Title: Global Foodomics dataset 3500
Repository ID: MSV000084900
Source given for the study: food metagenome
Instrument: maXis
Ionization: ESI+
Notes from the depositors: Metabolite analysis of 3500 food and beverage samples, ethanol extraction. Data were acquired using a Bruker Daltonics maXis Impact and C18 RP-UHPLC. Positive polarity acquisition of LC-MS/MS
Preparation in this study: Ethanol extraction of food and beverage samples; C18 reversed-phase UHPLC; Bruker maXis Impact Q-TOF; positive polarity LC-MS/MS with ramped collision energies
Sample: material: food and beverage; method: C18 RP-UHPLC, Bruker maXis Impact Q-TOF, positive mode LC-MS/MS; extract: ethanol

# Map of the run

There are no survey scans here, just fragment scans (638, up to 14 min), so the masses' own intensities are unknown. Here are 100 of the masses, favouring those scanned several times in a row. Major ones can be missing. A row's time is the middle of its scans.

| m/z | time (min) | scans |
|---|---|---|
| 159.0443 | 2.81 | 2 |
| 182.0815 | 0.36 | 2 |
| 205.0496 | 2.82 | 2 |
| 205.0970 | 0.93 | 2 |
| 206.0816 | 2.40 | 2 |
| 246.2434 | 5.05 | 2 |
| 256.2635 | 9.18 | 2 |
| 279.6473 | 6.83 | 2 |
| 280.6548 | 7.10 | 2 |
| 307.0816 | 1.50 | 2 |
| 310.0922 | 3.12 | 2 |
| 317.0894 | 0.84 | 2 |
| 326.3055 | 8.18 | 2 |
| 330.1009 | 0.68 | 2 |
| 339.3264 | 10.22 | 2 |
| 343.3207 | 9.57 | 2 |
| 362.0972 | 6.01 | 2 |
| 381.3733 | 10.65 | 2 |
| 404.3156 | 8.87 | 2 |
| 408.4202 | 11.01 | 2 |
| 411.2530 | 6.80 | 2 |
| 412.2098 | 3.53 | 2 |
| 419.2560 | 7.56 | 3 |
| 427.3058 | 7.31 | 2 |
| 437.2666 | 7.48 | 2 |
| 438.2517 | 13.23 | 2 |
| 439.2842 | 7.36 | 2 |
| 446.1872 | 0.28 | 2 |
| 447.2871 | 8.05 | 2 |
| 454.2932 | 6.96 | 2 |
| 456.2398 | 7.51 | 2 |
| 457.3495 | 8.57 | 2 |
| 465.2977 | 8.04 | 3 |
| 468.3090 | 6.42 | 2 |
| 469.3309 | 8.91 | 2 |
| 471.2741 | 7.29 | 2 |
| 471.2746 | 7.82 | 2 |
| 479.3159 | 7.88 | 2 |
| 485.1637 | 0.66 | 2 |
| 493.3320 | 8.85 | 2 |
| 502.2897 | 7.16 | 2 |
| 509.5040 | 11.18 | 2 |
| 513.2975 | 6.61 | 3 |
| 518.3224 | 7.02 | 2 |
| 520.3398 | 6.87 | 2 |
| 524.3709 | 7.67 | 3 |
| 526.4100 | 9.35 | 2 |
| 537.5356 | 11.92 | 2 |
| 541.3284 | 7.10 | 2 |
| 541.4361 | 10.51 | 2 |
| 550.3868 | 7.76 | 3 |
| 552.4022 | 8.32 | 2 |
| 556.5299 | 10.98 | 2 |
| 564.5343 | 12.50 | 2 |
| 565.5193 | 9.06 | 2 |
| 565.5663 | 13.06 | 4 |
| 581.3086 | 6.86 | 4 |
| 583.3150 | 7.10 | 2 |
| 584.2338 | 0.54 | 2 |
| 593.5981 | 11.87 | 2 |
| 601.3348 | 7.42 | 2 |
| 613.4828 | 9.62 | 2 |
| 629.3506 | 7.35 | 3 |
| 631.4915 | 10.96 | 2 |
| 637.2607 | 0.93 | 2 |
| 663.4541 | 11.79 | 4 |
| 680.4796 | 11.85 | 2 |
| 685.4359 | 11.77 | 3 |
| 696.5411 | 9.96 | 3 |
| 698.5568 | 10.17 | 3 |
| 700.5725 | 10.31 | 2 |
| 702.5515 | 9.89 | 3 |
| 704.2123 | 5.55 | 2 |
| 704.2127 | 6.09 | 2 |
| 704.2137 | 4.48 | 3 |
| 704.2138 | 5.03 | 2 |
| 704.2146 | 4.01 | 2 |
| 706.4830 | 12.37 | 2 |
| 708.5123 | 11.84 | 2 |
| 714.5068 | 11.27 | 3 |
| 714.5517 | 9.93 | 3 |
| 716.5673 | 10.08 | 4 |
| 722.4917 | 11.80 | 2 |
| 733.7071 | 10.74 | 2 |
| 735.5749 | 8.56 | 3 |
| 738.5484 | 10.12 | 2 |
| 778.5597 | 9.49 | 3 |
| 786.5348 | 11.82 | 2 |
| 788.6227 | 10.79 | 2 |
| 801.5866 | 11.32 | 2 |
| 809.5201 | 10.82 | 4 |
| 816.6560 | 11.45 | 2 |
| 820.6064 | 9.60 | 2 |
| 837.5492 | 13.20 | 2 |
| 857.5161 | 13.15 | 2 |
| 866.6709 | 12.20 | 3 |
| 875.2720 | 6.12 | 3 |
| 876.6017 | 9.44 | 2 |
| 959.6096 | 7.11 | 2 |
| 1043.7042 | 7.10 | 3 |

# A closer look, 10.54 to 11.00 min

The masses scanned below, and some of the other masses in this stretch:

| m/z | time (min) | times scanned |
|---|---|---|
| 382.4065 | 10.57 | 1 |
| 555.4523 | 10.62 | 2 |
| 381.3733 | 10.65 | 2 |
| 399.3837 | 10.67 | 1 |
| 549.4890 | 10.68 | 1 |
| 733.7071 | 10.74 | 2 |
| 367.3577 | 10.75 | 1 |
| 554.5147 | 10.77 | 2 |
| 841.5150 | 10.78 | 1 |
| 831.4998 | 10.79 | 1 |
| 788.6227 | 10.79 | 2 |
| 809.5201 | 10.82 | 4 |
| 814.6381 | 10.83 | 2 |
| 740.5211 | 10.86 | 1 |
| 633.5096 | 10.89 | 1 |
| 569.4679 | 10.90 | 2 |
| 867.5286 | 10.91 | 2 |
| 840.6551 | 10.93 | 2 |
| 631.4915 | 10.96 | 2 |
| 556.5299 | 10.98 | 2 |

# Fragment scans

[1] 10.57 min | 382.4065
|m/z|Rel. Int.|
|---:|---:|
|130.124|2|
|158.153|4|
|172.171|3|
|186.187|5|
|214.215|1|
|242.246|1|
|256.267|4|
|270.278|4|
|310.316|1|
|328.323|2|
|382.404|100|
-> Ion formula probably C25H52NO+. A better scan would help confirm this.

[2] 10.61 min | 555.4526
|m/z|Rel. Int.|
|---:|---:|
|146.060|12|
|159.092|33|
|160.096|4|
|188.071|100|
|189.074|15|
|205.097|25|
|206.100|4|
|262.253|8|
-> The ion is C35H59N2O3+. Likely class: Carboxylic acids and derivatives.
Annotated peaks:
  262.253: C18H32N+
  205.097: C11H13N2O2+
  188.071: C11H10NO2+
  159.092: C10H11N2+
  146.060: C9H8NO+

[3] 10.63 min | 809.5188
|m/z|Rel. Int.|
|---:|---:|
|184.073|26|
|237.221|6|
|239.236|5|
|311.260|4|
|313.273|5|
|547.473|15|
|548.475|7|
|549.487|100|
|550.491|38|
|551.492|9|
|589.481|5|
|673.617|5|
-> Likely formula C41H77O13P ([M+H]+, ion C41H78O13P+). Likely class: Glycerophospholipids.
Annotated peaks:
  589.481: C37H65O5+
  549.487: C35H65O4+
  547.473: C35H63O4+
  313.273: C19H37O3+
  239.236: C16H31O+
  237.221: C16H29O+

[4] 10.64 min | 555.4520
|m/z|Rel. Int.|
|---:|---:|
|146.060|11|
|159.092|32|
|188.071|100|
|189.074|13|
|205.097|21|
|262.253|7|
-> The ion is C35H59N2O3+. Likely class: Carboxylic acids and derivatives.
Annotated peaks:
  262.253: C18H32N+
  205.097: C11H13N2O2+
  188.071: C11H10NO2+
  159.092: C10H11N2+
  146.060: C9H8NO+

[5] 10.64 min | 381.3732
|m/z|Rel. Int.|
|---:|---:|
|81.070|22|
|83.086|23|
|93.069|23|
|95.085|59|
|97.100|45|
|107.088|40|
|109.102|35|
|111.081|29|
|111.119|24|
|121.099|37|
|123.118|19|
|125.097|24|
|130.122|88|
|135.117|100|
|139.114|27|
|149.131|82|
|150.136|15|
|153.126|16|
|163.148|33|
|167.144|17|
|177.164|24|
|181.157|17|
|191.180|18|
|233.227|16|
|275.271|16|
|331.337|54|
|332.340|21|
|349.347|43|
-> Tentatively the lipid FA 24:1 methyl ester (C25H48O2, [M+H]+).

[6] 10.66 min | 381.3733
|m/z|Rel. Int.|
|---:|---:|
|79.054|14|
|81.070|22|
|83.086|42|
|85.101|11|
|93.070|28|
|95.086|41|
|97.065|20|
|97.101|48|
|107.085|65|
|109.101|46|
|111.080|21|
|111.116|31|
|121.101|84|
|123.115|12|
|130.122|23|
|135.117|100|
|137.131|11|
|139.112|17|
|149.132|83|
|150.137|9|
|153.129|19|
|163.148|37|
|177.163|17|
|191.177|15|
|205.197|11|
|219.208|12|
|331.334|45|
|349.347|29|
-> Likely the lipid FA 24:1 methyl ester (C25H48O2, [M+H]+). A better scan would help confirm this.
Annotated peaks:
  349.347: C24H45O+ (loss of CH4O)
  177.163: C13H21+
  163.148: C12H19+
  149.132: C11H17+
  139.112: C9H15O+
  135.117: C10H15+
  121.101: C9H13+
  111.116: C8H15+
  111.080: C7H11O+
  109.101: C8H13+
  107.085: C8H11+
  97.101: C7H13+
  97.065: C6H9O+
  95.086: C7H11+
  93.070: C7H9+
  85.101: C6H13+
  83.086: C6H11+
  81.070: C6H9+
  79.054: C6H7+

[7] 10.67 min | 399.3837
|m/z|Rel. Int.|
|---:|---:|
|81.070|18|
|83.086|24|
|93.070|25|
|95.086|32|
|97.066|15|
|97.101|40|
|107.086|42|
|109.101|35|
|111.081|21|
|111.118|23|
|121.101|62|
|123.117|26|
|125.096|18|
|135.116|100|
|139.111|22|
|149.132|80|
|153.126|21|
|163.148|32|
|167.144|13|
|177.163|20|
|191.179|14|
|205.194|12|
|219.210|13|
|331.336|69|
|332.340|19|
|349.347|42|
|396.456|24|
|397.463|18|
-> Ion formula probably C25H51O3+.
Annotated peaks:
  349.347: C24H45O+
  331.336: C24H43+
  219.210: C16H27+
  191.179: C14H23+
  177.163: C13H21+
  167.144: C11H19O+
  163.148: C12H19+
  149.132: C11H17+
  139.111: C9H15O+
  125.096: C8H13O+
  123.117: C9H15+
  121.101: C9H13+
  111.081: C7H11O+
  109.101: C8H13+
  107.086: C8H11+
  97.101: C7H13+
  97.066: C6H9O+
  95.086: C7H11+
  93.070: C7H9+
  83.086: C6H11+
  81.070: C6H9+
Possible structures for C25H50O3 [M+H]+ (probability):
  methyl 14-hydroxytetracosanoate, CCCCCCCCCCC(O)CCCCCCCCCCCCC(=O)OC, p=0.05
  methyl 11-hydroxytetracosanoate, CCCCCCCCCCCCCC(O)CCCCCCCCCC(=O)OC, p=0.05
  methyl 18-hydroxytetracosanoate, CCCCCCC(O)CCCCCCCCCCCCCCCCC(=O)OC, p=0.04
  methyl 10-hydroxytetracosanoate, CCCCCCCCCCCCCCC(O)CCCCCCCCC(=O)OC, p=0.04
  methyl 13-hydroxytetracosanoate, CCCCCCCCCCCC(O)CCCCCCCCCCCC(=O)OC, p=0.04
  none of these, p=0.78

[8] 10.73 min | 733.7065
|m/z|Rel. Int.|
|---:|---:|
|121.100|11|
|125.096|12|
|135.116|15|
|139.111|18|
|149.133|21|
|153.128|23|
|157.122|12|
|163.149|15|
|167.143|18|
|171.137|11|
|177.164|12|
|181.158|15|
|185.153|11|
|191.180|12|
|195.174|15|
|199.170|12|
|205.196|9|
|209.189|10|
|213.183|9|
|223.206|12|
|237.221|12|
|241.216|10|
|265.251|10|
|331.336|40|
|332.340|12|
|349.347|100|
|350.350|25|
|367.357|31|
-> Ion formula probably C48H93O4+.
Annotated peaks:
  367.357: C24H47O2+
  349.347: C24H45O+
  331.336: C24H43+
  241.216: C15H29O2+
  237.221: C16H29O+
  223.206: C15H27O+
  209.189: C14H25O+
  205.196: C15H25+
  199.170: C12H23O2+
  195.174: C13H23O+
  191.180: C14H23+
  185.153: C11H21O2+
  181.158: C12H21O+
  177.164: C13H21+
  171.137: C10H19O2+
  167.143: C11H19O+
  163.149: C12H19+
  157.122: C9H17O2+
  153.128: C10H17O+
  149.133: C11H17+
  139.111: C9H15O+
  135.116: C10H15+
  125.096: C8H13O+
  121.100: C9H13+

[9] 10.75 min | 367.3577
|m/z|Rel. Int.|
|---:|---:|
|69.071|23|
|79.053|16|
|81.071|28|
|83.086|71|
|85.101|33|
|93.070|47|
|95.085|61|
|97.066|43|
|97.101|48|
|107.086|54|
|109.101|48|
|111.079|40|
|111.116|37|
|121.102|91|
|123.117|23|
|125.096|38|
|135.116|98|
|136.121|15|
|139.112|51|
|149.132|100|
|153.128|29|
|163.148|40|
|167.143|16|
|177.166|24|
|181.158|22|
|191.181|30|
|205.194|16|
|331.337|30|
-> The ion is C24H47O2+.
Annotated peaks:
  331.337: C24H43+ (loss of 2 H2O)
  181.158: C12H21O+
  167.143: C11H19O+
  163.148: C12H19+
  153.128: C10H17O+
  149.132: C11H17+
  139.112: C9H15O+
  135.116: C10H15+
  125.096: C8H13O+
  123.117: C9H15+
  121.102: C9H13+
  111.116: C8H15+
  109.101: C8H13+
  107.086: C8H11+
  97.101: C7H13+
  97.066: C6H9O+
  95.085: C7H11+
  93.070: C7H9+
  85.101: C6H13+
  83.086: C6H11+
  81.071: C6H9+

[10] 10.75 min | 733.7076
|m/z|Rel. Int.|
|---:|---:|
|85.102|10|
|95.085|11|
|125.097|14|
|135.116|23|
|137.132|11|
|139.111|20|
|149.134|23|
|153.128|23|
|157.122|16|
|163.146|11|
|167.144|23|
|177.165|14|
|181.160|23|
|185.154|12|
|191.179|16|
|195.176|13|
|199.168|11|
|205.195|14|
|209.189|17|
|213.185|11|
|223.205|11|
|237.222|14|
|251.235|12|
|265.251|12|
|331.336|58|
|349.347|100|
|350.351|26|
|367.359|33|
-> Ion formula probably C48H93O4+.
Annotated peaks:
  367.359: C24H47O2+
  349.347: C24H45O+
  331.336: C24H43+
  265.251: C18H33O+
  237.222: C16H29O+
  223.205: C15H27O+
  213.185: C13H25O2+
  209.189: C14H25O+
  205.195: C15H25+
  191.179: C14H23+
  185.154: C11H21O2+
  177.165: C13H21+
  167.144: C11H19O+
  157.122: C9H17O2+
  153.128: C10H17O+
  137.132: C10H17+
  125.097: C8H13O+
  95.085: C7H11+
  85.102: C6H13+

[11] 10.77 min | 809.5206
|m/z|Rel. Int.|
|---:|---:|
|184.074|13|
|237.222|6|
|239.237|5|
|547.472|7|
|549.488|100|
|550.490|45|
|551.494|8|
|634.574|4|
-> Likely formula C41H77O13P ([M+H]+, ion C41H78O13P+). Likely class: Glycerophospholipids.
Annotated peaks:
  549.488: C35H65O4+
  547.472: C35H63O4+
  239.237: C16H31O+
  237.222: C16H29O+

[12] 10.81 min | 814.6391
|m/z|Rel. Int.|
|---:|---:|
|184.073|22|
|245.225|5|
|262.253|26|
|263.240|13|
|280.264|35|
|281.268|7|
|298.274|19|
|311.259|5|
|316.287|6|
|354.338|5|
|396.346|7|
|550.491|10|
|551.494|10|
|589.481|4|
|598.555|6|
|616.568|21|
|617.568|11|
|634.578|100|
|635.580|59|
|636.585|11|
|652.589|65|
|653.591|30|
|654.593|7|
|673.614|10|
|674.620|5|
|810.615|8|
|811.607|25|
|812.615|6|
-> The ion is C46H88NO10+. Likely class: Sphingolipids.
Annotated peaks:
  673.614: C44H81O4+
  652.589: C40H78NO5+
  634.578: C40H76NO4+
  617.568: C37H77O6+
  616.568: C40H74NO3+
  396.346: C24H46NO3+
  354.338: C22H44NO2+
  311.259: C19H35O3+
  298.274: C18H36NO2+
  280.264: C18H34NO+
  262.253: C18H32N+

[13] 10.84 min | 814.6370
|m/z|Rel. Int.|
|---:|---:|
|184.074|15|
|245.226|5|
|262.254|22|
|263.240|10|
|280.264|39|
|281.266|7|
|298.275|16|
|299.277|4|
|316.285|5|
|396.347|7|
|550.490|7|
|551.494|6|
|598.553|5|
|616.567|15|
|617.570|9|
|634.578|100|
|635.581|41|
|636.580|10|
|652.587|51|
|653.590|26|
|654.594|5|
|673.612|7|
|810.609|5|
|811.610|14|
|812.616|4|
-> The ion is C46H88NO10+. Likely class: Sphingolipids.
Annotated peaks:
  673.612: C44H81O4+
  652.587: C40H78NO5+
  634.578: C40H76NO4+
  617.570: C37H77O6+
  616.567: C40H74NO3+
  396.347: C24H46NO3+
  316.285: C18H38NO3+
  298.275: C18H36NO2+
  280.264: C18H34NO+
  262.254: C18H32N+
  245.226: C18H29+

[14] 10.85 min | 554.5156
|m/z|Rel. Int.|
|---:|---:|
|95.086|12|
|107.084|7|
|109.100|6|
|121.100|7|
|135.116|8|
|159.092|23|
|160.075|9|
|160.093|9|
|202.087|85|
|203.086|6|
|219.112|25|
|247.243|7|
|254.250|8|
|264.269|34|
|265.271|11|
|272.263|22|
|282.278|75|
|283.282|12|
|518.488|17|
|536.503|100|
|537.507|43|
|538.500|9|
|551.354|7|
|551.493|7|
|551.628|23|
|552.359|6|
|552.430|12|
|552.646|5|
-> The ion is C34H68NO4+. A better scan would help confirm this.

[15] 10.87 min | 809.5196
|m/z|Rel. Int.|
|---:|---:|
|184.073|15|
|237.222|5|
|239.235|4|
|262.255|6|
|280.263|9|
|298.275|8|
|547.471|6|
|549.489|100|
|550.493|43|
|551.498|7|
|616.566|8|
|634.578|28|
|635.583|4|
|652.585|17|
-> Likely formula C41H77O13P ([M+H]+, ion C41H78O13P+). Likely class: Glycerophospholipids.
Annotated peaks:
  549.489: C35H65O4+
  547.471: C35H63O4+
  237.222: C16H29O+

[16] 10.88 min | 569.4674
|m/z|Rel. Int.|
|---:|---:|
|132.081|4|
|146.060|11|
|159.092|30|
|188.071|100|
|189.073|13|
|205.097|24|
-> C36H60N2O3, [M+H]+, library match (level 2). SMILES CCCCCCCCCCCCCCCCCCCCCCCCC(=O)NC(Cc1c[nH]c2ccccc12)C(=O)O The spectrum does not place double bonds or branches.
Annotated peaks:
  205.097: C11H13N2O2+
  188.071: C11H10NO2+
  159.092: C10H11N2+
  146.060: C9H8NO+
  132.081: C9H10N+

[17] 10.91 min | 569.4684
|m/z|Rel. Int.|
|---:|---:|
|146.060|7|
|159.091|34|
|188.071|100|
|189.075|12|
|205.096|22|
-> C36H60N2O3, [M+H]+, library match (level 2). SMILES CCCCCCCCCCCCCCCCCCCCCCCCC(=O)NC(Cc1c[nH]c2ccccc12)C(=O)O Chain isomers are possible.
Annotated peaks:
  205.096: C11H13N2O2+
  188.071: C11H10NO2+
  159.091: C10H11N2+
  146.060: C9H8NO+

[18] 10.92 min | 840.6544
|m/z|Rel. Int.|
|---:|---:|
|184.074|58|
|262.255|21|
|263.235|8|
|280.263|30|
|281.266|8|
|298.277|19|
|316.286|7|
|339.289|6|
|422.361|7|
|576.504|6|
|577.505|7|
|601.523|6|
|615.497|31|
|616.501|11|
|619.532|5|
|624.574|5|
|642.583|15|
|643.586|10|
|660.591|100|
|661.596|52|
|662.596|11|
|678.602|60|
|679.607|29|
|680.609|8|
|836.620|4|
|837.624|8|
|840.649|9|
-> Mass differences fit C6H10O5 to 678.602, C6H12O6 to 660.591.

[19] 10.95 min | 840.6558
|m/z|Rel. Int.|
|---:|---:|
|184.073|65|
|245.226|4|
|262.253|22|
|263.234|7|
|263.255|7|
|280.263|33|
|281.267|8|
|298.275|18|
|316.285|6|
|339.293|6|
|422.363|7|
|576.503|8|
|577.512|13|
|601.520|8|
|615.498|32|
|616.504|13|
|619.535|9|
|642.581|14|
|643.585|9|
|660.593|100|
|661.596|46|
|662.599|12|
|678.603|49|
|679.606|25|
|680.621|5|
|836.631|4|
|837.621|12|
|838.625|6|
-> Mass differences fit C6H10O5 to 678.603, C6H12O6 to 660.593.

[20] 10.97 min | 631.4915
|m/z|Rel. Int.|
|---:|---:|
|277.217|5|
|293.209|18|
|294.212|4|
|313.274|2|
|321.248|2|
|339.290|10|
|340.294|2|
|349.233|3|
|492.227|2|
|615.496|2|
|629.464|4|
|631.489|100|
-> Ion formula probably C37H68NaO6+.
Annotated peaks:
  631.489: C37H68NaO6+ (precursor)
  349.233: C19H34NaO4+
  339.290: C21H39O3+
  313.274: C19H37O3+
  293.209: C16H30NaO3+
  277.217: C18H29O2+

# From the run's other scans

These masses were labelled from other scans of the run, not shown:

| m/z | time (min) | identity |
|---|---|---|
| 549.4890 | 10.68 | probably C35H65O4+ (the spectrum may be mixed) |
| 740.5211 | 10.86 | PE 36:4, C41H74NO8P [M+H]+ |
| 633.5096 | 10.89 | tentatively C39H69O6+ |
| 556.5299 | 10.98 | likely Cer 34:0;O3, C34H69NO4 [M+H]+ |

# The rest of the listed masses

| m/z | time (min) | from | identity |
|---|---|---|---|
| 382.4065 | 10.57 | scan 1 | tentatively C25H52NO+ |
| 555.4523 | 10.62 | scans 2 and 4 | C35H59N2O3+ |
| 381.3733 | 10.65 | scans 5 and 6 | likely FA 24:1 methyl ester, C25H48O2 [M+H]+ |
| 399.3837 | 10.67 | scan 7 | tentatively C25H51O3+ |
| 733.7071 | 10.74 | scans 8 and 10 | tentatively C48H93O4+ |
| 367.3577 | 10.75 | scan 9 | C24H47O2+ |
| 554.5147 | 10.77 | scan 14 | probably C34H68NO4+ |
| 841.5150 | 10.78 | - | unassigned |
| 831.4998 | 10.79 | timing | probably [M+Na]+ of the molecule that gives 809.5201 (C41H77O13P) |
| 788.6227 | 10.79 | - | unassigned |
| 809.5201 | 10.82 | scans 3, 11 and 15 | probably C41H77O13P [M+H]+ |
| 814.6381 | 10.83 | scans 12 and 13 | C46H88NO10+ |
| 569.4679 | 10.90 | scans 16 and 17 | putatively CCCCCCCCCCCCCCCCCCCCCCCCC(=O)NC(Cc1c[nH]c2ccccc12)C(=O)O or an isomer, C36H60N2O3 [M+H]+ |
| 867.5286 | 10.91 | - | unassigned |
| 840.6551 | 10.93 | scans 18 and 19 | unassigned |
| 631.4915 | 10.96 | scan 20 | tentatively C37H68NaO6+ |

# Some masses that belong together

- At 10.82 min, 2 masses probably come from one molecule, C41H77O13P: 809.5201 [M+H]+ and 831.4998 [M+Na]+.